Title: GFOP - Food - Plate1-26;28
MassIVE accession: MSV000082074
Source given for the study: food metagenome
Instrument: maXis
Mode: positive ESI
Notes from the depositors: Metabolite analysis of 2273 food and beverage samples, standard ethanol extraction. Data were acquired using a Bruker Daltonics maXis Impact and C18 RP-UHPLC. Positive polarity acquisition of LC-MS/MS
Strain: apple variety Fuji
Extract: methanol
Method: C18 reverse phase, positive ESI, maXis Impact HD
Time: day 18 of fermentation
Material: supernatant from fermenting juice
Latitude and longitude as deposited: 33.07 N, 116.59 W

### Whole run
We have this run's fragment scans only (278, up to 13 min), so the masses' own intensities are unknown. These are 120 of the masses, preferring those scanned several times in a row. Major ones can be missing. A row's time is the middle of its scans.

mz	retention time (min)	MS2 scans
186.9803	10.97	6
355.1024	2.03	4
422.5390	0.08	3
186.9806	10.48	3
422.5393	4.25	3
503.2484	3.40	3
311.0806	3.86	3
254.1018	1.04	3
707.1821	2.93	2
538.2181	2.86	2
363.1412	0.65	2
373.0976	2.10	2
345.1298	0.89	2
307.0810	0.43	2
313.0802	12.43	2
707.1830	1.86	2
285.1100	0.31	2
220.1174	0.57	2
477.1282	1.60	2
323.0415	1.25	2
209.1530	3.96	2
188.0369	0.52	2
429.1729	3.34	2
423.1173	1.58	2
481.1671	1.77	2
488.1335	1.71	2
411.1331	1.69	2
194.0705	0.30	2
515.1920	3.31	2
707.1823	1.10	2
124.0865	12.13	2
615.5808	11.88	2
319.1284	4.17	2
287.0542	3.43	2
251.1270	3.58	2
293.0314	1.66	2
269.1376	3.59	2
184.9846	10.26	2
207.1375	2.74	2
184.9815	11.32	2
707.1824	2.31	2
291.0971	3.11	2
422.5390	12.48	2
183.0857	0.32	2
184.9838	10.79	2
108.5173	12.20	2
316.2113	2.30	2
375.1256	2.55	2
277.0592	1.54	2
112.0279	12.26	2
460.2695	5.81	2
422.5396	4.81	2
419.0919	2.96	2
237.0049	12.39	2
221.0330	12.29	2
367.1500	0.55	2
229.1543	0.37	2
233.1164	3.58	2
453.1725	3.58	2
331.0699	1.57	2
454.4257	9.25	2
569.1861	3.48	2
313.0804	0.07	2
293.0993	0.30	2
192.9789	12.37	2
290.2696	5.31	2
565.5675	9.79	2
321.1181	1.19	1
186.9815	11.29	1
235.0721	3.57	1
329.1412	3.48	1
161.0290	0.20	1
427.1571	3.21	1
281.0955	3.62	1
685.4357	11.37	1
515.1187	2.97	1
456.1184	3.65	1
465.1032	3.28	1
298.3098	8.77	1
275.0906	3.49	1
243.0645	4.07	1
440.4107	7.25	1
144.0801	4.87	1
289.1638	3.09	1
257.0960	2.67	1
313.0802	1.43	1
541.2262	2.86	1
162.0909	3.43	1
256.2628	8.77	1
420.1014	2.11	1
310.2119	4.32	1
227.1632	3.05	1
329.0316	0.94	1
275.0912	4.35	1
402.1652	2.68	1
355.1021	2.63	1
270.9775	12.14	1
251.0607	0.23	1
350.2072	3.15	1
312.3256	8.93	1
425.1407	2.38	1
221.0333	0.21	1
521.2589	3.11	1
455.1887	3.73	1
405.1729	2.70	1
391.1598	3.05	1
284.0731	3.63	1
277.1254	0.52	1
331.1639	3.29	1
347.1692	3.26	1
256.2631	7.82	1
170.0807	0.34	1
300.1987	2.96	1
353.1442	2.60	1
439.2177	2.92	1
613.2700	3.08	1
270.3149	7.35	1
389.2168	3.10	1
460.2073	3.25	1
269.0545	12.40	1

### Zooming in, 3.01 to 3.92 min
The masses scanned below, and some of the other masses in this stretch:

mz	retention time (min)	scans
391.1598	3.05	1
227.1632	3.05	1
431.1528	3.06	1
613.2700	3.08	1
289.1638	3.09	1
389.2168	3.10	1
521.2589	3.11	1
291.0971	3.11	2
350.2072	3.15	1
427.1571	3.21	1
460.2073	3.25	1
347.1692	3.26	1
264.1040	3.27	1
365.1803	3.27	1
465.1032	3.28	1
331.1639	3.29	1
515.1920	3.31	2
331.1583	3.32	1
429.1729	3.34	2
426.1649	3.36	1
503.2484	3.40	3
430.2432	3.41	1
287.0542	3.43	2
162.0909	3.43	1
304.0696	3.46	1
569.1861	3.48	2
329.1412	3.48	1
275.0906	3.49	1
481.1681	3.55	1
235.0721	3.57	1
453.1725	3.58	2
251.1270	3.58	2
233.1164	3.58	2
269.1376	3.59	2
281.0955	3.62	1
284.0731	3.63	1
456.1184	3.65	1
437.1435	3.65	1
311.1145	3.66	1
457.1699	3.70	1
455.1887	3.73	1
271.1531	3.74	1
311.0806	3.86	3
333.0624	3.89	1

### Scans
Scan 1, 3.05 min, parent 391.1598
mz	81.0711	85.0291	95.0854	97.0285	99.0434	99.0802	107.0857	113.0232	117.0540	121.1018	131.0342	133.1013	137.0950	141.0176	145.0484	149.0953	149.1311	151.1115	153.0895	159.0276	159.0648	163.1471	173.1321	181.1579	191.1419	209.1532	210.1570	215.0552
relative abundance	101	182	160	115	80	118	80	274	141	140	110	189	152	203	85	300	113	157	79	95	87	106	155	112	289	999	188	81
Candidate ion formulas, none certain: C17H27O10+, score 0.84; C18H23N4O6+, score 0.12. Top candidate: [M+H]+ of C17H26O10. Assuming C17H27O10+: fragments: 215.0552 C9H11O6+, 209.1532 C13H21O2+, 191.1419 C13H19O+, 181.1579 C12H21O+, 173.1321 C13H17+, 163.1471 C12H19+, 159.0648 C7H11O4+, 159.0276 C6H7O5+, 151.1115 C10H15O+, 149.1311 C11H17+, 149.0953 C10H13O+, 145.0484 C6H9O4+, 141.0176 C6H5O4+, 137.0950 C9H13O+, 133.1013 C10H13+, 131.0342 C5H7O4+, 121.1018 C9H13+, 117.0540 C5H9O3+, 113.0232 C5H5O3+, 107.0857 C8H11+, 99.0802 C6H11O+, 99.0434 C5H7O2+, 97.0285 C5H5O2+, 95.0854 C7H11+, 85.0291 C4H5O2+. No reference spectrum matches.

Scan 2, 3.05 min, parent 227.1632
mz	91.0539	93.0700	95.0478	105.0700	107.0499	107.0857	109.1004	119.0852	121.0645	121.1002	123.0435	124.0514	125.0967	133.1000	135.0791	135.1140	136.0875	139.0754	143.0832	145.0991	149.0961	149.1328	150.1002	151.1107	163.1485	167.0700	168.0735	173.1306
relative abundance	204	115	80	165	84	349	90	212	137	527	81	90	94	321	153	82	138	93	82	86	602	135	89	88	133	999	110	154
Ion C13H23O3+, likely [M+H]+ of C13H22O3; structure open.
Peaks: 163.1485: C12H19+ (loss of CH2O2 + H2O); 151.1107: C10H15O+ (loss of C3H8O2); 149.1328: C11H17+ (loss of C2H6O3); 149.0961: C10H13O+; 139.0754: C8H11O2+ (loss of C5H12O); 136.0875: C9H12O+•; 133.1000: C10H13+; 123.0435: C7H7O2+; 121.1002: C9H13+; 121.0645: C8H9O+; 119.0852: C9H11+; 109.1004: C8H13+; 107.0857: C8H11+; 105.0700: C8H9+; 95.0478: C6H7O+; 93.0700: C7H9+; 91.0539: C7H7+
Chance of each structure for C13H22O3 [M+H]+: 9-Epiblumenol B, CC1=CC(=O)CC(C)(C)C1(O)CCC(C)O (7%); CC1=C(CCC(C)O)C(C)(C)CC(O)C1=O (5%); other (88%)

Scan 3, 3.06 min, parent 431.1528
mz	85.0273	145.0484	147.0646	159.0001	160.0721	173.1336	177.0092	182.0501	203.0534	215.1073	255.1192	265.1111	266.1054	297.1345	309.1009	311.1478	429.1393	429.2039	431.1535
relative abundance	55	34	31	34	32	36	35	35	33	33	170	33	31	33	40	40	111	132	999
Precursor loses C6H8O6 to 255.1192. Small ions: 85.0273 C4H5O2+. No confident formula. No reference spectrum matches.

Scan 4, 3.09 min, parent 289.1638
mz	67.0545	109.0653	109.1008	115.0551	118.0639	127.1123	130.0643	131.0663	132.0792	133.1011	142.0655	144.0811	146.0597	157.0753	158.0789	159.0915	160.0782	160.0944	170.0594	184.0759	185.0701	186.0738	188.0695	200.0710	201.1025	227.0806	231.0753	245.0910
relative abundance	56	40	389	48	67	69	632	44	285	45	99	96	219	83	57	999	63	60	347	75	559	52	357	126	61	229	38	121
Precursor loses C6H12O6 to 109.1008. Small ions: 157.0753 C10H9N2+, 130.0643 C9H8N+, 127.1123 C8H15O+, 118.0639 C8H8N+, 109.1008 C8H13+, 67.0545 C5H7+. Possible markers: 130.0643 (indole methylene). No confident formula. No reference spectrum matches.

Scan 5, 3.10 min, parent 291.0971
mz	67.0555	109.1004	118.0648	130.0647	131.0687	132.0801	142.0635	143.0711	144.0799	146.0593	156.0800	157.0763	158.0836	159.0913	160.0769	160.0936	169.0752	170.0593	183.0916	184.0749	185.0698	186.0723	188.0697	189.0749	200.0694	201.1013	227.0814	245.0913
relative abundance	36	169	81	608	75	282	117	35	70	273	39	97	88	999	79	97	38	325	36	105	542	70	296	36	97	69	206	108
Tentatively Malonyltryptophan, O=C(O)CC(=O)NC(Cc1c[nH]c2ccccc12)C(=O)O (C14H14N2O5, [M+H]+). Class: Carboxylic acids and derivatives.
Peaks: 245.0913: C13H13N2O3+ (loss of CH2O2); 227.0814: C13H11N2O2+ (loss of CH2O2 + H2O); 201.1013: C12H13N2O+ (loss of C2H2O4); 200.0694: C12H10NO2+ (loss of C2H5NO3); 188.0697: C11H10NO2+; 185.0698: C11H9N2O+; 184.0749: C12H10NO+; 170.0593: C11H8NO+; 159.0913: C10H11N2+; 157.0763: C10H9N2+; 146.0593: C9H8NO+; 144.0799: C10H10N+; 132.0801: C9H10N+; 130.0647: C9H8N+; 118.0648: C8H8N+
Chance of each structure for C14H14N2O5 [M+H]+: Malonyltryptophan, O=C(O)CC(=O)NC(Cc1c[nH]c2ccccc12)C(=O)O (66%); other (34%)

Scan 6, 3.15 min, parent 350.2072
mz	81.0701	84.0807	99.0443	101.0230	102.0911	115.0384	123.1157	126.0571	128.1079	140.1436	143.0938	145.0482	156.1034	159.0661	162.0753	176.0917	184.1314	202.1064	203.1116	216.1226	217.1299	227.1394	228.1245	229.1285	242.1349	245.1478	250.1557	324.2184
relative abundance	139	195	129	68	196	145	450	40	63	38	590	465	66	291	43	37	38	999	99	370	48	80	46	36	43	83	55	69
Ion C18H28N3O4+, likely [M+H]+ of C18H27N3O4; structure open. A better scan would help confirm this.
Peaks: 245.1478: C11H21N2O4+; 227.1394: C11H19N2O3+; 216.1226: C10H18NO4+; 202.1064: C9H16NO4+; 162.0753: C6H12NO4+; 145.0482: C6H9O4+; 123.1157: C9H15+; 115.0384: C5H7O3+; 102.0911: C5H12NO+; 101.0230: C4H5O3+; 99.0443: C5H7O2+; 84.0807: C5H10N+; 81.0701: C6H9+

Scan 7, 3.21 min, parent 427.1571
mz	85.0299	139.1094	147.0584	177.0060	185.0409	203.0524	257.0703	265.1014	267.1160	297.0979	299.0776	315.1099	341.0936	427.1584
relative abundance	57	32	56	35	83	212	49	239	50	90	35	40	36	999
Ion formula probably C18H28NaO10+. A better scan would help confirm this.

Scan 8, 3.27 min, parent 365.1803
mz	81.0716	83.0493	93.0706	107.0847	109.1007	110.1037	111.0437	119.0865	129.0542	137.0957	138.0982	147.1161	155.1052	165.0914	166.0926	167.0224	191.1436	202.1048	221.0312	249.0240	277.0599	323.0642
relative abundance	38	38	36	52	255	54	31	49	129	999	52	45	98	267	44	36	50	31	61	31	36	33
Ion C16H29O9+, likely [M+H]+ of C16H28O9; structure open.
Peaks: 191.1436: C13H19O+; 165.0914: C10H13O2+; 155.1052: C9H15O2+; 147.1161: C11H15+; 137.0957: C9H13O+; 129.0542: C6H9O3+; 109.1007: C8H13+; 107.0847: C8H11+
Chance of each structure for C16H28O9 [M+H]+: CC(=CCCC(C)CC(=O)O)C(=O)OCC(O)C(O)C(O)C(O)CO (in silico) (12%); other (88%)

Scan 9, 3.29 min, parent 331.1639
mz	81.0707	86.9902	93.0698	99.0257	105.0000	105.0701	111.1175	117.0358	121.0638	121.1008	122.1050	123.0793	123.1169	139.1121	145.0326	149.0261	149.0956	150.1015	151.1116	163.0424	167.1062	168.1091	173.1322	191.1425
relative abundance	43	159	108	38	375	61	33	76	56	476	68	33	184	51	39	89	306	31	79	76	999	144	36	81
Ion formula probably C18H23N2O4+. Another ion of the same compound would help confirm this.
Peaks: 191.1425: C13H19O+; 167.1062: C10H15O2+; 151.1116: C10H15O+; 149.0956: C10H13O+; 139.1121: C9H15O+; 123.1169: C9H15+; 121.1008: C9H13+; 121.0638: C8H9O+; 105.0701: C8H9+; 93.0698: C7H9+

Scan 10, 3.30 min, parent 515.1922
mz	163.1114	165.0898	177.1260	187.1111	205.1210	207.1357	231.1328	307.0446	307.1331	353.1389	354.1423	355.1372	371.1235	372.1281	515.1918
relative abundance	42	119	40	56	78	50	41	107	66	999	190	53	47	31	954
Ion formula probably C22H36NaO10S+.
Peaks: 515.1918: precursor; 353.1389: C16H26NaO5S+; 307.1331: C15H24NaO3S+; 307.0446: C9H16NaO8S+; 207.1357: C11H20NaO2+; 205.1210: C13H17O2+; 187.1111: C13H15O+; 165.0898: C10H13O2+; 163.1114: C11H15O+

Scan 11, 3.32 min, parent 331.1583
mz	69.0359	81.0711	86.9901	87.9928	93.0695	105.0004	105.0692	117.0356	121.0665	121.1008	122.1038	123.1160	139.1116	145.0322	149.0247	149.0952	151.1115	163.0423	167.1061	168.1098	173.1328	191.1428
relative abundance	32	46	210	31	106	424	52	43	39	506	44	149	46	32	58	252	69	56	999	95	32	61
Small ions: 151.1115 C10H15O+, 123.1160 C9H15+, 121.1008 C9H13+, 105.0692 C8H9+, 93.0695 C7H9+. No confident formula. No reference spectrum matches.

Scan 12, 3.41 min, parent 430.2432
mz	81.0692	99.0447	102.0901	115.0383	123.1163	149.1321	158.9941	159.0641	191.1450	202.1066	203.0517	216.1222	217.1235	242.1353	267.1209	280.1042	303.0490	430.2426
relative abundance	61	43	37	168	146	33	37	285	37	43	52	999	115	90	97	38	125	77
Likely COC(=O)CCC(=O)OCCN1C(C)(C)CC(OC(=O)CCC(=O)OC)CC1(C)C (C21H35NO8, [M+H]+). Class: Carboxylic acids and derivatives.
Peaks: 430.2426: precursor; 267.1209: C14H19O5+; 216.1222: C10H18NO4+; 202.1066: C9H16NO4+; 159.0641: C7H11O4+ (*CCOC(=O)CCC(=O)OC); 123.1163: C9H15+; 115.0383: C5H7O3+ (*C(=O)CCC(=O)OC); 99.0447: C5H7O2+; 81.0692: C6H9+
Chance of each structure for C21H35NO8 [M+H]+: COC(=O)CCC(=O)OCCN1C(C)(C)CC(OC(=O)CCC(=O)OC)CC1(C)C (76%); other (24%)

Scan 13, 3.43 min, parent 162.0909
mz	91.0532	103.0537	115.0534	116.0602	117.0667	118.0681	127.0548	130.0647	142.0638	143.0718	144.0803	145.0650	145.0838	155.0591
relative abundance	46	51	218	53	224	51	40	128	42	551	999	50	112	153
Likely Indole-3-ethanol, OCCc1c[nH]c2ccccc12 (C10H11NO, [M+H]+).
Peaks: 145.0650: C10H9O+ (loss of NH3); 144.0803: C10H10N+ (loss of H2O); 143.0718: C10H9N+•; 130.0647: C9H8N+ indolylmethyl (quinolinium); 115.0534: C9H7+ (loss of CH5NO); 103.0537: C8H7+ (loss of C2H5NO); 91.0532: C7H7+ (loss of C3H5NO)
Chance of each structure for C10H11NO [M+H]+: Indole-3-ethanol, OCCc1c[nH]c2ccccc12 (77%); other (23%)

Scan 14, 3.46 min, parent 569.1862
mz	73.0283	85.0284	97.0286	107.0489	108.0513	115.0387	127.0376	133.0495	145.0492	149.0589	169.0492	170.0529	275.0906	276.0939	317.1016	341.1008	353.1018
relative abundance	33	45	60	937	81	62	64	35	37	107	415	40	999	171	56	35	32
Ion C26H33O14+, likely [M+H]+ of C26H32O14; structure open.
Peaks: 317.1016: C17H17O6+; 275.0906: C15H15O5+; 169.0492: C8H9O4+; 149.0589: C9H9O2+; 127.0376: C6H7O3+; 115.0387: C5H7O3+; 107.0489: C7H7O+; 97.0286: C5H5O2+; 85.0284: C4H5O2+

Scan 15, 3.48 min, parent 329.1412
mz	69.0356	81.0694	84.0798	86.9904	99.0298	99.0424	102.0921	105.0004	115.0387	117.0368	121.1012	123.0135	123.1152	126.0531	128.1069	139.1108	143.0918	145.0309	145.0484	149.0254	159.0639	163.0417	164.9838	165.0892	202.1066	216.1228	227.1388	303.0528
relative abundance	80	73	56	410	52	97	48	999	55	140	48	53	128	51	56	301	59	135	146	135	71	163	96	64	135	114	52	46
Small ions: 143.0918 C5H11N4O+, 128.1069 C7H14NO+, 115.0387 C5H7O3+, 84.0798 C5H10N+, 81.0694 C6H9+. No confident formula. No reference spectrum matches.

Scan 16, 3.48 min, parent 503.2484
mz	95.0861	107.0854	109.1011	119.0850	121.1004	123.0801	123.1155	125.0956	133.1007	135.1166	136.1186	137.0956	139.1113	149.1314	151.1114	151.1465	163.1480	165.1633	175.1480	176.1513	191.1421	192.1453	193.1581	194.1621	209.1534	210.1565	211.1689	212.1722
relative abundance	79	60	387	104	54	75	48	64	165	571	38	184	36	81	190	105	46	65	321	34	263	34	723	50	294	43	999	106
Ion formula probably C24H39O11+.
Peaks: 211.1689: C13H23O2+; 209.1534: C13H21O2+; 193.1581: C13H21O+; 191.1421: C13H19O+; 175.1480: C13H19+; 165.1633: C12H21+; 163.1480: C12H19+; 151.1114: C10H15O+; 149.1314: C11H17+; 137.0956: C9H13O+; 135.1166: C10H15+; 133.1007: C10H13+; 125.0956: C8H13O+; 123.1155: C9H15+; 123.0801: C8H11O+; 121.1004: C9H13+; 119.0850: C9H11+; 109.1011: C8H13+; 107.0854: C8H11+; 95.0861: C7H11+

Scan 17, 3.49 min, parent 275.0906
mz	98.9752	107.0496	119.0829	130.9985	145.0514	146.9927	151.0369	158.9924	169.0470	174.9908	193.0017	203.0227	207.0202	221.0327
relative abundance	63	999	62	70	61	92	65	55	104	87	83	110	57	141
Likely phloretin, O=C(CCc1ccc(O)cc1)c1c(O)cc(O)cc1O or a close isomer (C15H14O5, [M+H]+). Class: Linear 1,3-diarylpropanoids.
Peaks: 107.0496: C7H7O+
Chance of each structure for C15H14O5 [M+H]+: phloretin, O=C(CCc1ccc(O)cc1)c1c(O)cc(O)cc1O (42%); other (58%)

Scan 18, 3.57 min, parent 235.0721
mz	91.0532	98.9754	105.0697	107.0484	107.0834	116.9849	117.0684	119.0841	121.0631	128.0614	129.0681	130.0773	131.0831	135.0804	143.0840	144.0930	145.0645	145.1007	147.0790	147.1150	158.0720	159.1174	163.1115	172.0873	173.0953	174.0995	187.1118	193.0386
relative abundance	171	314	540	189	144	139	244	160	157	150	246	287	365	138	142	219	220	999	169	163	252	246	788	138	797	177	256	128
Small ions: 135.0804 C9H11O+, 105.0697 C8H9+, 91.0532 C7H7+. Possible markers: 91.0532 (benzyl or tropylium). No confident formula. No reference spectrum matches.

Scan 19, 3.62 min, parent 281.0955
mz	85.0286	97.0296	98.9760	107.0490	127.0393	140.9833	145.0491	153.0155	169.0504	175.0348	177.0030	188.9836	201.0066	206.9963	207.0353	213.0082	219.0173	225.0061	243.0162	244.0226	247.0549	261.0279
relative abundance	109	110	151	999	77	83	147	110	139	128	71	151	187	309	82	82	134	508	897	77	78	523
Small ions: 127.0393 C6H7O3+, 107.0490 C7H7O+, 85.0286 C4H5O2+. No confident formula. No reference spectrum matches.

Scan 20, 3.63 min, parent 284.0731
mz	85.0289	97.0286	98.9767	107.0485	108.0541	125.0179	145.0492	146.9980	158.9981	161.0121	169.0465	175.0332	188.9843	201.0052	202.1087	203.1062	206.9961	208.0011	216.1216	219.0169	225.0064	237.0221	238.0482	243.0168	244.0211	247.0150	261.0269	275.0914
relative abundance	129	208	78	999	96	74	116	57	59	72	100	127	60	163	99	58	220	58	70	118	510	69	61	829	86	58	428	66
Likely metal adduct ion.

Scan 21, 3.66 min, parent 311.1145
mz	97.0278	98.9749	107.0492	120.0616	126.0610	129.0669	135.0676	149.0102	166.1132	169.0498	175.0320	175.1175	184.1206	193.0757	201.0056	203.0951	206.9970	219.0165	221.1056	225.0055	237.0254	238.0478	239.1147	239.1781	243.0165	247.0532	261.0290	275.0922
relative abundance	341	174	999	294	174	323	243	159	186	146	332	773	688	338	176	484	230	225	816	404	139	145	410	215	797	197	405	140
Precursor loses 2 H2O to 275.0922. Small ions: 107.0492 C7H7O+. No confident formula. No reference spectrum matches.

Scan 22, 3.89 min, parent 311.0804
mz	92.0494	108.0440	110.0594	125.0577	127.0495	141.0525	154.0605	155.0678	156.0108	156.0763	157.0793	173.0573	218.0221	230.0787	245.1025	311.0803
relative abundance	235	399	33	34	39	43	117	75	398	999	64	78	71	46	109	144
Likely Sulfadimethoxine, COc1cc(NS(=O)(=O)c2ccc(N)cc2)nc(OC)n1 (C12H14N4O4S, [M+H]+).
Peaks: 311.0803: precursor; 245.1025: C12H13N4O2+ (loss of H2O2S); 218.0221: C6H8N3O4S+ (*S(=O)(=O)Nc1cc(OC)nc(OC)n1); 156.0763: C6H10N3O2+ (*Nc1cc(OC)nc(OC)n1); 156.0108: C6H6NO2S+ (*S(=O)(=O)c1ccc(N)cc1); 154.0605: C6H8N3O2+ (*Nc1cc(OC)nc(OC)n1); 108.0440: C6H6NO+; 92.0494: C6H6N+ (*c1ccc(N)cc1)
Chance of each structure for C12H14N4O4S [M+H]+: Sulfadimethoxine, COc1cc(NS(=O)(=O)c2ccc(N)cc2)nc(OC)n1 (79%); sulphamoprine, COc1cc(OC)nc(NS(=O)(=O)c2ccc(N)cc2)n1 (9%); Sulfadoxine, COc1ncnc(NS(=O)(=O)c2ccc(N)cc2)c1OC (5%); other (7%)

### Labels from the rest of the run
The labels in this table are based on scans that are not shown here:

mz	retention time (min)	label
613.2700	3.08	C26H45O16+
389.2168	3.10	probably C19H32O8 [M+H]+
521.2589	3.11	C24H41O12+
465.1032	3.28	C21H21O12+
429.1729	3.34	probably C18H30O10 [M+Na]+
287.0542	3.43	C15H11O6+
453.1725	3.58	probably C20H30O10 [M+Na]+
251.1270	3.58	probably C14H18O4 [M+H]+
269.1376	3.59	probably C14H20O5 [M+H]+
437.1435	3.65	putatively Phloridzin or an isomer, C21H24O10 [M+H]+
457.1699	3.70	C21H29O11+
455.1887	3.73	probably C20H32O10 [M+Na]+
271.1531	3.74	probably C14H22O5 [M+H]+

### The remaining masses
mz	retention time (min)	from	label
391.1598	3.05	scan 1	not assigned
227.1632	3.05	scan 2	probably C13H22O3 [M+H]+
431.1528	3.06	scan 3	not assigned
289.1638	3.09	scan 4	not assigned
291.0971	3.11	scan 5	tentatively Malonyltryptophan, C14H14N2O5 [M+H]+
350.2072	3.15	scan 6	probably C18H27N3O4 [M+H]+
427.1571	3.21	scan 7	tentatively C18H28NaO10+
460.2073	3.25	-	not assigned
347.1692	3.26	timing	probably [M+H-H2O]+ of the molecule that gives 365.1803 (C16H28O9)
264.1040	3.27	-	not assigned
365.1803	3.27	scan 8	probably C16H28O9 [M+H]+
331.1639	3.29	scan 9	tentatively C18H23N2O4+
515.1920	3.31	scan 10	tentatively C22H36NaO10S+
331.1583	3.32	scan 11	not assigned
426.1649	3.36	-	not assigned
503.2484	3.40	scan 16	tentatively C24H39O11+
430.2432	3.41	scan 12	likely COC(=O)CCC(=O)OCCN1C(C)(C)CC(OC(=O)CCC(=O)OC)CC1(C)C, C21H35NO8 [M+H]+, usually a lab contaminant
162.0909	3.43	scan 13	likely Indole-3-ethanol, C10H11NO [M+H]+
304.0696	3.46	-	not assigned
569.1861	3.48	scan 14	probably C26H32O14 [M+H]+
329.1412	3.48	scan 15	not assigned
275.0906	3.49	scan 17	likely phloretin or an isomer, C15H14O5 [M+H]+
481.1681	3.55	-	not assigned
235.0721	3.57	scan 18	not assigned
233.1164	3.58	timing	probably [M+H-2H2O]+ of the molecule that gives 269.1376 (C14H20O5)
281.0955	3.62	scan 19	not assigned
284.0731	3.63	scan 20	probably a metal adduct ion
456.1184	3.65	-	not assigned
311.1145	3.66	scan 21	not assigned
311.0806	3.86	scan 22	likely Sulfadimethoxine, C12H14N4O4S [M+H]+, often an added standard
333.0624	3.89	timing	probably [M+Na]+ of the molecule that gives 311.0806 (likely Sulfadimethoxine), often an added standard

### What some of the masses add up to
- At 3.27 min, 2 masses probably come from one molecule, C16H28O9: 365.1803 [M+H]+ and 347.1692 [M+H-H2O]+.
- At 3.59 min, 2 masses probably come from one molecule, C14H20O5: 269.1376 [M+H]+ and 233.1164 [M+H-2H2O]+.
- At 3.86 min, 2 masses probably come from one molecule, likely Sulfadimethoxine (C12H14N4O4S), often an added standard: 311.0806 [M+H]+ and 333.0624 [M+Na]+.